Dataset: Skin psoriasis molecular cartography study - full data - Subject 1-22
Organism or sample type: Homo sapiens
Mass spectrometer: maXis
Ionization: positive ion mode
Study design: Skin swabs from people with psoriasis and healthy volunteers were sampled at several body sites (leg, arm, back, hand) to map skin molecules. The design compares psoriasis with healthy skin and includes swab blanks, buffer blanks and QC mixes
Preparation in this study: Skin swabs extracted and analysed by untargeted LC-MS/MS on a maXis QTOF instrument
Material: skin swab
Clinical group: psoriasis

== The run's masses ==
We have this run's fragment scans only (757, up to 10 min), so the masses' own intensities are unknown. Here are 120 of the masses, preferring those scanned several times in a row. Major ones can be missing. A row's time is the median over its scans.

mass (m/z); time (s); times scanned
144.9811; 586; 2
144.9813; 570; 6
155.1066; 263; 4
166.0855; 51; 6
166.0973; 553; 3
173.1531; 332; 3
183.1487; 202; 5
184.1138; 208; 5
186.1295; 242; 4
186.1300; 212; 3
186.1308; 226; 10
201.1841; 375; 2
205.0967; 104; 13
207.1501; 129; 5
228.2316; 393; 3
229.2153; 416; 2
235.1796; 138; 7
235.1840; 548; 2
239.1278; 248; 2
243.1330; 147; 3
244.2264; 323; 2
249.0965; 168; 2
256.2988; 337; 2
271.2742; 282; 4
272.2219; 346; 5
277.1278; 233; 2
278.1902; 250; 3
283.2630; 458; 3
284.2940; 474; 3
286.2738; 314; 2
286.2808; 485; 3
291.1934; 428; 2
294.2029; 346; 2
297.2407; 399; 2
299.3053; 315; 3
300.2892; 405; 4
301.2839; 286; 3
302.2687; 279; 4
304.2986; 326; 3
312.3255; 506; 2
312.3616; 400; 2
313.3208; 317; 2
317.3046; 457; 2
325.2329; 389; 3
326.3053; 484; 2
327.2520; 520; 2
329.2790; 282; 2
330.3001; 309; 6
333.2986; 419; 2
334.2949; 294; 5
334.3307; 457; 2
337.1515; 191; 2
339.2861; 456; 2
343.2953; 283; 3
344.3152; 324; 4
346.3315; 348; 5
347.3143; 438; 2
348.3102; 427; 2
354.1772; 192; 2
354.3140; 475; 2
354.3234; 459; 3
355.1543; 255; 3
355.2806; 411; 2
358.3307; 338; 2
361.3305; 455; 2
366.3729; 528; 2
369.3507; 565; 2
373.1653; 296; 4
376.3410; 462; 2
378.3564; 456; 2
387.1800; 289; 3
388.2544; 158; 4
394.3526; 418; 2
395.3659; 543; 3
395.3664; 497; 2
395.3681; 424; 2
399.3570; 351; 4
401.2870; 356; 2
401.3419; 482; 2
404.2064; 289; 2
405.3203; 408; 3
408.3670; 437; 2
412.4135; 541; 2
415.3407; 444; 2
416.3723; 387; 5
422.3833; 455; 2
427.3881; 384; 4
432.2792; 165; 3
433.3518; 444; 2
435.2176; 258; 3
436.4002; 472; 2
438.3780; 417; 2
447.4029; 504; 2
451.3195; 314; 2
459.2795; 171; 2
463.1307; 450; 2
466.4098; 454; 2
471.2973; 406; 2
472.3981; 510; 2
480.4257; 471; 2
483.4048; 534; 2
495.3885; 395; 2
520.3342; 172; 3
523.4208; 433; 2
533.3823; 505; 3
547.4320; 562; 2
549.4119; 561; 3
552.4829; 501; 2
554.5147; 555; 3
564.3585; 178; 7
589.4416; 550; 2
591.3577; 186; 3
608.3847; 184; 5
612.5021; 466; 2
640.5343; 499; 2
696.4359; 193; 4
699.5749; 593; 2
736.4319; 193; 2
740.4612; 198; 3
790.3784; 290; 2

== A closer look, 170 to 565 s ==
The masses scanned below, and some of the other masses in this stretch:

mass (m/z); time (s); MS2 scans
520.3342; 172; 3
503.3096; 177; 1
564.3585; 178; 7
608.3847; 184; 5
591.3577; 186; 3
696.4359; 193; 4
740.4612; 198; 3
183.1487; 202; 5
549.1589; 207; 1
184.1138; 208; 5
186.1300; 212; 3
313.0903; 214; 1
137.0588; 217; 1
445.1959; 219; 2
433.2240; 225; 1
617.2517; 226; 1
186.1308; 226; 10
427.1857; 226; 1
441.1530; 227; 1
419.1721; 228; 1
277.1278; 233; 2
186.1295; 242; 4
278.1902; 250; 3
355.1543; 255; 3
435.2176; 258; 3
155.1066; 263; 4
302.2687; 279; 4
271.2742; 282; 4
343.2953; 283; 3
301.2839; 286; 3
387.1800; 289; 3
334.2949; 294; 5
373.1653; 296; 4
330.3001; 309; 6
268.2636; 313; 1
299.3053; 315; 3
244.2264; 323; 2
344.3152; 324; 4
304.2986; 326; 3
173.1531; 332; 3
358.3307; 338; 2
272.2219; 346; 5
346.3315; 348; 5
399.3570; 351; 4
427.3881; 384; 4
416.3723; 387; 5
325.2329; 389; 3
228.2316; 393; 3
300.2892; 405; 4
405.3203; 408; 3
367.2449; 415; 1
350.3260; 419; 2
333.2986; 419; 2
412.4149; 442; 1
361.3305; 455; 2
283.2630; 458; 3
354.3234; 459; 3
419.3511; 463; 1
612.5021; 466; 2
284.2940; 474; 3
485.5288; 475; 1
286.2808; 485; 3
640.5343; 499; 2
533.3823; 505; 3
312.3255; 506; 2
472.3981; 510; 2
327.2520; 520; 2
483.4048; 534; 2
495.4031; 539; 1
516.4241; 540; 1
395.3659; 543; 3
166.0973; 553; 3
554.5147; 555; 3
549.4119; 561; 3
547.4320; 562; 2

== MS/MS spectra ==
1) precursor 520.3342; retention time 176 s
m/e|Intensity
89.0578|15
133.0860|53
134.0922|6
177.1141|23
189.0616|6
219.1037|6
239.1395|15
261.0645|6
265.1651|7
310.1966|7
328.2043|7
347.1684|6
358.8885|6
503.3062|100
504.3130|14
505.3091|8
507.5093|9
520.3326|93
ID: The ion is C22H50NO12+. Confidence 1.00. Likely class: Organooxygen compounds.

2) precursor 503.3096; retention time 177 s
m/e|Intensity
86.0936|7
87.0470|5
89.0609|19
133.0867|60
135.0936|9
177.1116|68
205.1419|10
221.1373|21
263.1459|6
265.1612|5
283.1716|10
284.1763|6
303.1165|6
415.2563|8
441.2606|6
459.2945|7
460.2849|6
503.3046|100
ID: Likely undecaethylene glycol, OCCOCCOCCOCCOCCOCCOCCOCCOCCOCCOCCO (C22H46O12, [M+H]+). Confidence 0.71. Likely class: Organooxygen compounds. A better scan would help confirm this.
Chance of each structure for C22H46O12 [M+H]+:
- undecaethylene glycol, OCCOCCOCCOCCOCCOCCOCCOCCOCCOCCOCCO (0.71)
- other (0.29)

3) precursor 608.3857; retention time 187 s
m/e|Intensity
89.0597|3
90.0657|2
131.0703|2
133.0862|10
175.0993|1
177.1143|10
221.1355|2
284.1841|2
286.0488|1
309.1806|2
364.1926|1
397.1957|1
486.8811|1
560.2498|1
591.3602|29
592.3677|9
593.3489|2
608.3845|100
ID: The ion is C26H58NO14+. Confidence 0.98. Likely class: Organooxygen compounds.

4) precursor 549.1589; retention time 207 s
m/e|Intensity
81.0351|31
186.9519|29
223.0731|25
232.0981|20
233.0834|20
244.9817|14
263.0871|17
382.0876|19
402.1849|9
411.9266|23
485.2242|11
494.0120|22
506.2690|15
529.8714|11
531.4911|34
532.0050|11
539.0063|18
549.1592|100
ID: Ion formula probably C24H30NaO13+. A better scan would help confirm this. Much of the strong signal is not assigned to this ion.

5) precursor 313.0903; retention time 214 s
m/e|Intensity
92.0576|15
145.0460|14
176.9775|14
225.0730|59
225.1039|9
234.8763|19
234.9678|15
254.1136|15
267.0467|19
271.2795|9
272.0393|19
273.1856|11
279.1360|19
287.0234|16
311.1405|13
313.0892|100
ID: Ion formula probably C12H18NaO8+. A better scan would help confirm this.

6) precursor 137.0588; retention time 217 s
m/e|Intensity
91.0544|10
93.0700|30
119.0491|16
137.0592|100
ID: Mass differences fit H2O to 119.0491, CO2 to 93.0700, CH2O2 to 91.0544. Ion C8H9O2+, likely [M+H]+ of C8H8O2; structure open. Confidence 0.87.
Chance of each structure for C8H8O2 [M+H]+:
- o-Toluic acid, Cc1ccccc1C(=O)O (0.07)
- Phenylacetic acid, O=C(O)Cc1ccccc1 (0.03)
- other (0.90)

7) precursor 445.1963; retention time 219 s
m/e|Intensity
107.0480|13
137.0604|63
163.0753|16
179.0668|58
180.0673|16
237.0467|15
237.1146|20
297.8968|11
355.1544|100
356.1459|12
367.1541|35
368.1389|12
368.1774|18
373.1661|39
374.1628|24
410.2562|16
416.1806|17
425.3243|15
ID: Assigned product ions: 373.1661 C21H25O6+, 367.1541 C22H23O5+, 355.1544 C21H23O5+, 179.0668 C5H11N2O5+, 163.0753 C10H11O2+, 137.0604 C8H9O2+. Ion formula probably C23H29N2O7+. Confidence 0.53.

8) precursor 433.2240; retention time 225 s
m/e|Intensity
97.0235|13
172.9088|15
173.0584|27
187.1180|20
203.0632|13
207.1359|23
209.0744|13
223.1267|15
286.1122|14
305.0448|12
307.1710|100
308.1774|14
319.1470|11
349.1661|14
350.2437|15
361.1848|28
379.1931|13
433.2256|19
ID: Mass differences fit 3 H2O to 379.1931. Ion formula probably C24H33O7+. A better scan would help confirm this.

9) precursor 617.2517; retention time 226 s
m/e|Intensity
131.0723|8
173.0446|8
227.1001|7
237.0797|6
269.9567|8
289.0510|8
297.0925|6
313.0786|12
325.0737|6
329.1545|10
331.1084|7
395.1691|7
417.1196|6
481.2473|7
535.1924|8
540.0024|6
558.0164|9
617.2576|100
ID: Ion formula probably C30H42NaO12+. A better scan would help confirm this.

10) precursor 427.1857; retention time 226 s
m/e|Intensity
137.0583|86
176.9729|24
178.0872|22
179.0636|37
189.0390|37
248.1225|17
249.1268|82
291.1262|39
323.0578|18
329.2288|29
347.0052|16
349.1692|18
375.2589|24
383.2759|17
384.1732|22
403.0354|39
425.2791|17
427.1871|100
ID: Ion formula probably C23H27N2O6+. Confidence 0.60.
Chance of each structure for C23H26N2O6 [M+H]+:
- CCOc1ccc(N(CCC#N)C(=O)COC(=O)CCc2ccc(OC)c(O)c2)cc1 (0.11)
- other (0.89)

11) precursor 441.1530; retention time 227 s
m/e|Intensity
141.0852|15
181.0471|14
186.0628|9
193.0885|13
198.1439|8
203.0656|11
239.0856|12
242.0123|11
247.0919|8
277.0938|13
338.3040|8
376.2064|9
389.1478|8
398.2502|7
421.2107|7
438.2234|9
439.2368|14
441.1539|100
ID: Ion formula probably C22H26NaO8+. A better scan would help confirm this.

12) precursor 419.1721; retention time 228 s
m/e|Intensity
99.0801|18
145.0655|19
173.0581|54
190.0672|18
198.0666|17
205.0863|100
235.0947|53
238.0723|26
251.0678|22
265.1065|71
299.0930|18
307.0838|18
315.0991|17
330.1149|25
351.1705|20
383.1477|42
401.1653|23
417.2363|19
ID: Assigned ions: 265.1065 C14H17O5+, 205.0863 C12H13O3+. [M+H]+ of C22H26O8; probably syringaresinol, COc1cc(C2OCC3C(c4cc(OC)c(O)c(OC)c4)OCC23)cc(OC)c1O or a near isomer.

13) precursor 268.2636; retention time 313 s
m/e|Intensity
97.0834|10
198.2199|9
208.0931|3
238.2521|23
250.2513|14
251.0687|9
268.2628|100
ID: Peaks explained: 250.2513 C17H32N+, 238.2521 C16H32N+, 198.2199 C13H28N+. The ion is C17H34NO+. Confidence 0.95.
Chance of each structure for C17H33NO [M+H]+:
- CCCCCCCCC1OCN2CC(CC)CCC12 (0.06)
- CCCCCCCCCCC1OCN2CCCCC12 (0.05)
- other (0.89)

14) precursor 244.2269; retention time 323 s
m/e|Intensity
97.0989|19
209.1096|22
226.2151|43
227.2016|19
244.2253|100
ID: Ion C14H30NO2+, likely [M+H]+ of C14H29NO2; structure open. Confidence 0.91.
Chance of each structure for C14H29NO2 [M+H]+:
- N-(10-hydroxy-10-methylundecyl)acetamide, CC(=O)NCCCCCCCCCC(C)(C)O (0.42)
- other (0.58)

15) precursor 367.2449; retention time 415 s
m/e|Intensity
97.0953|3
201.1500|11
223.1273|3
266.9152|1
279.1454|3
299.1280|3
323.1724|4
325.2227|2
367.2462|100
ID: Ion formula probably C19H36NaO5+.

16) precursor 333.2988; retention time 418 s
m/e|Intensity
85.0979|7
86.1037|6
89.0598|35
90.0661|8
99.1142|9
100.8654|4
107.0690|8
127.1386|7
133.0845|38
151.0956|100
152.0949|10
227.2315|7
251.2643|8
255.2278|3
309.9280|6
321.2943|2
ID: Ion C19H41O4+, likely [M+H]+ of C19H40O4; structure open. Confidence 0.97. Likely class: Organooxygen compounds.
Chance of each structure for C19H40O4 [M+H]+:
- 2-[2-(2-tridecoxyethoxy)ethoxy]ethanol, CCCCCCCCCCCCCOCCOCCOCCO (0.51)
- 2-[2-[2-(11-methyldodecoxy)ethoxy]ethoxy]ethanol, CC(C)CCCCCCCCCCOCCOCCOCCO (0.05)
- other (0.44)

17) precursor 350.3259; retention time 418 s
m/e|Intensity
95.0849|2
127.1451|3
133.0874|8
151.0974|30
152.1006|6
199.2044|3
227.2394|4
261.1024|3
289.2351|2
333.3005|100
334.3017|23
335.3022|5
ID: Appears at about the same time as scan 16, and together they fit one molecule, C19H40O4, as [M+H]+ there and [M+NH4]+ here. Mass differences fit NH3 to 333.3005. Tentatively 2-[2-(2-tridecoxyethoxy)ethoxy]ethanol, CCCCCCCCCCCCCOCCOCCOCCO or a related isomer (C19H40O4, [M+NH4]+). A better scan would help confirm this. Confidence 0.60.

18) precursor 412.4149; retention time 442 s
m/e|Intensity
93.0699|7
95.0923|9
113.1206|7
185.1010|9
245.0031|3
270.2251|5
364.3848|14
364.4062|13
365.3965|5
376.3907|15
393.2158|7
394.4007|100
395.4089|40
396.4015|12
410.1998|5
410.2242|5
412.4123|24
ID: The ion is C26H54NO2+.

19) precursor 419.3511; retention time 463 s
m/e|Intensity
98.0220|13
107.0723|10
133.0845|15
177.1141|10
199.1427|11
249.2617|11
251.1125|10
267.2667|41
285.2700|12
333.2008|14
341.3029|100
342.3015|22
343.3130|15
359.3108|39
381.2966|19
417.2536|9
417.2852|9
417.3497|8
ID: Mass differences fit C6H6 to 341.3029. Peaks explained: 341.3029 C21H41O3+, 267.2667 C18H35O+. Ion formula probably C27H47O3+. Much of the strong signal is not assigned to this ion.

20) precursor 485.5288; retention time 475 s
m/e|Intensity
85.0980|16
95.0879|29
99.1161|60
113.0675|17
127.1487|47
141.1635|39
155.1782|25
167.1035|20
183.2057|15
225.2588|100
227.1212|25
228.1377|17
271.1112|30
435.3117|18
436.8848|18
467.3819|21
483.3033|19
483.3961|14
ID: Fragments with one fitting formula: 155.1782 C11H23+, 141.1635 C10H21+, 127.1487 C9H19+, 99.1161 C7H15+. No formula scored well. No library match.

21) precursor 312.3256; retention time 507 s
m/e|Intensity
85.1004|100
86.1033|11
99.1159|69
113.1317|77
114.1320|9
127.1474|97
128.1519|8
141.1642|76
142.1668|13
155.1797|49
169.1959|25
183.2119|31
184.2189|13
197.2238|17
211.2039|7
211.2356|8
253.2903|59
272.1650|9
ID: The ion is C20H42NO+. Confidence 0.98.

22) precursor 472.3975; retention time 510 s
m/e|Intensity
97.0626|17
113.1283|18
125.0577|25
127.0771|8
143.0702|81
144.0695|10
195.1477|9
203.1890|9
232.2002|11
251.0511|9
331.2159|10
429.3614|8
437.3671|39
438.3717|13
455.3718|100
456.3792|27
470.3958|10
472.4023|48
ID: Mass differences fit NH3 to 455.3718. Ion formula probably C27H54NO5+. A better scan would help confirm this. Confidence 0.69.

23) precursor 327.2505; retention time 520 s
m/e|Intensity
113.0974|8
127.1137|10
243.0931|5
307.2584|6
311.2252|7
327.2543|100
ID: Ion formula probably C19H35O4+. A better scan would help confirm this.

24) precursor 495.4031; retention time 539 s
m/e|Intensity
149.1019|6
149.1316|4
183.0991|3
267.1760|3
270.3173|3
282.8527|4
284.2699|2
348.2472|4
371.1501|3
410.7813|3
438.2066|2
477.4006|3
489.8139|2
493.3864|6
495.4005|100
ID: Ion formula probably C30H55O5+.

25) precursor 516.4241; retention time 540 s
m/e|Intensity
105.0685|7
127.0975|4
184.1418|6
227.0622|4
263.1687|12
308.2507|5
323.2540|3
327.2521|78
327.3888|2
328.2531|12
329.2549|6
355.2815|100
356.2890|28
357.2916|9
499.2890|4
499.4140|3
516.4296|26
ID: Ion C29H58NO6+, likely [M+NH4]+ of C29H54O6; structure open. Confidence 0.96. Likely class: Glycerolipids.

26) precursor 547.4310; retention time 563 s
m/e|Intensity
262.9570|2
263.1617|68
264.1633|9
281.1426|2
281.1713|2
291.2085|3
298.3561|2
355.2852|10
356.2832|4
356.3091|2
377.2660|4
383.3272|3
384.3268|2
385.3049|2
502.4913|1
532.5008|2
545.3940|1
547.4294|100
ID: Peaks explained: 377.2660 C21H38NaO4+, 355.2852 C21H39O4+, 263.1617 C14H24NaO3+. Ion formula probably C32H60NaO5+. Confidence 0.67.

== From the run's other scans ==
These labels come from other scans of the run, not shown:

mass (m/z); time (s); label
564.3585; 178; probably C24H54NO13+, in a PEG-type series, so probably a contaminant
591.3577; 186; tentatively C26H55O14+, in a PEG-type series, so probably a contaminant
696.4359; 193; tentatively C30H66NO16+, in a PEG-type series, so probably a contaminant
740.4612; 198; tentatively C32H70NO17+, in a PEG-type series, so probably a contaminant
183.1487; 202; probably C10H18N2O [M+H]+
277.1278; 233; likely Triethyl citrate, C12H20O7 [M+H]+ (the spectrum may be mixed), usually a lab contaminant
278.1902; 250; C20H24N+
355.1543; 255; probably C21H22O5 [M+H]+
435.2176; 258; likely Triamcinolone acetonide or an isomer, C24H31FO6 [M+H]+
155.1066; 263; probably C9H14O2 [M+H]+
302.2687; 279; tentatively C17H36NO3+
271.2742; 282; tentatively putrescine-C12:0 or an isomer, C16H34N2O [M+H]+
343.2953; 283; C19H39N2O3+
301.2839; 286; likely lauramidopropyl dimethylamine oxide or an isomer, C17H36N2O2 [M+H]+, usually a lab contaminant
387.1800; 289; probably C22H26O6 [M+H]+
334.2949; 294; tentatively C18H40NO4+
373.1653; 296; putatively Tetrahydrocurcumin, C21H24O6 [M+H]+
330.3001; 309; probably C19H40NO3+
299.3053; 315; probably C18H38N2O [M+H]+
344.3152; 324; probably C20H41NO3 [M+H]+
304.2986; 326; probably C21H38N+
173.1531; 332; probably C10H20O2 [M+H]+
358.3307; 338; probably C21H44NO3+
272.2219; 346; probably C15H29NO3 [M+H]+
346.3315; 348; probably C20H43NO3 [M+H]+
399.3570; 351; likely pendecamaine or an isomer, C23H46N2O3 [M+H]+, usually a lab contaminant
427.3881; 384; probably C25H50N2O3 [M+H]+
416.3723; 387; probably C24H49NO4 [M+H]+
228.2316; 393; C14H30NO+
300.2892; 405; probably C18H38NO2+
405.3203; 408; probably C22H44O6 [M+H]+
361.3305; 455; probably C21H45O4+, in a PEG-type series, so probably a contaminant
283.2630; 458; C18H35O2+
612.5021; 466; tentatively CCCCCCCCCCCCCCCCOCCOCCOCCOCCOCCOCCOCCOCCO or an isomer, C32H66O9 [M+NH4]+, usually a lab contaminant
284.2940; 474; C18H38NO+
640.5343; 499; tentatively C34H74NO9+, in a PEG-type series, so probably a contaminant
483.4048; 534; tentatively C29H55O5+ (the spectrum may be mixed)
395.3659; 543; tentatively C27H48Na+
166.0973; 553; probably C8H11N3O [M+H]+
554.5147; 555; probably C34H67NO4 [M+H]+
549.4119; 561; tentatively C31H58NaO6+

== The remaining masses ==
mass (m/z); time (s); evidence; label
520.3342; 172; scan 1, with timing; probably [M+NH4]+ of the molecule that gives 503.3096 (likely undecaethylene glycol), usually a lab contaminant
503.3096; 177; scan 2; likely undecaethylene glycol, C22H46O12 [M+H]+, usually a lab contaminant
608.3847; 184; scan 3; C26H58NO14+, in a PEG-type series, so probably a contaminant
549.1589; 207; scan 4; tentatively C24H30NaO13+ (the spectrum may be mixed)
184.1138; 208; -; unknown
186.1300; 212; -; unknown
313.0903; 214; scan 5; tentatively C12H18NaO8+
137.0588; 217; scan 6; probably C8H8O2 [M+H]+
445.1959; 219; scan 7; tentatively C23H29N2O7+
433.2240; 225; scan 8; tentatively C24H33O7+
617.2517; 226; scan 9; tentatively C30H42NaO12+
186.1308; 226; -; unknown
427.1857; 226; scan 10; tentatively C23H27N2O6+
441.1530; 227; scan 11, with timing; probably [M+Na]+ of the molecule that gives 419.1721 (likely syringaresinol or an isomer)
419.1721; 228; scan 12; likely syringaresinol or an isomer, C22H26O8 [M+H]+
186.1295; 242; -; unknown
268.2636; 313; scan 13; C17H34NO+
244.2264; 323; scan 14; probably C14H29NO2 [M+H]+
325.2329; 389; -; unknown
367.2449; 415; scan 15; tentatively C19H36NaO5+
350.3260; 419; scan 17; tentatively 2-[2-(2-tridecoxyethoxy)ethoxy]ethanol or an isomer, C19H40O4 [M+NH4]+, usually a lab contaminant
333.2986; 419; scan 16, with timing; probably [M+H]+ of the molecule that gives 350.3260 (tentatively 2-[2-(2-tridecoxyethoxy)ethoxy]ethanol or an isomer), usually a lab contaminant
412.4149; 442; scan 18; probably C26H54NO2+
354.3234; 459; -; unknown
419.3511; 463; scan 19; tentatively C27H47O3+ (the spectrum may be mixed)
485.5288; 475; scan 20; unknown
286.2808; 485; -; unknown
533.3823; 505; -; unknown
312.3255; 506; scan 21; C20H42NO+
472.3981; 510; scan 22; tentatively C27H54NO5+
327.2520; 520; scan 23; tentatively C19H35O4+
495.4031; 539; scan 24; tentatively C30H55O5+
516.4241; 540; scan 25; probably C29H54O6 [M+NH4]+
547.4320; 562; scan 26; tentatively C32H60NaO5+

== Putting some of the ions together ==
- At 177 s, 2 masses probably come from one molecule, likely undecaethylene glycol (C22H46O12), usually a lab contaminant: 503.3096 [M+H]+ and 520.3342 [M+NH4]+.
- At 228 s, 2 masses probably come from one molecule, likely syringaresinol or an isomer (C22H26O8): 419.1721 [M+H]+ and 441.1530 [M+Na]+.
- At 419 s, 2 masses probably come from one molecule, tentatively 2-[2-(2-tridecoxyethoxy)ethoxy]ethanol or an isomer (C19H40O4), usually a lab contaminant: 350.3260 [M+NH4]+ and 333.2986 [M+H]+.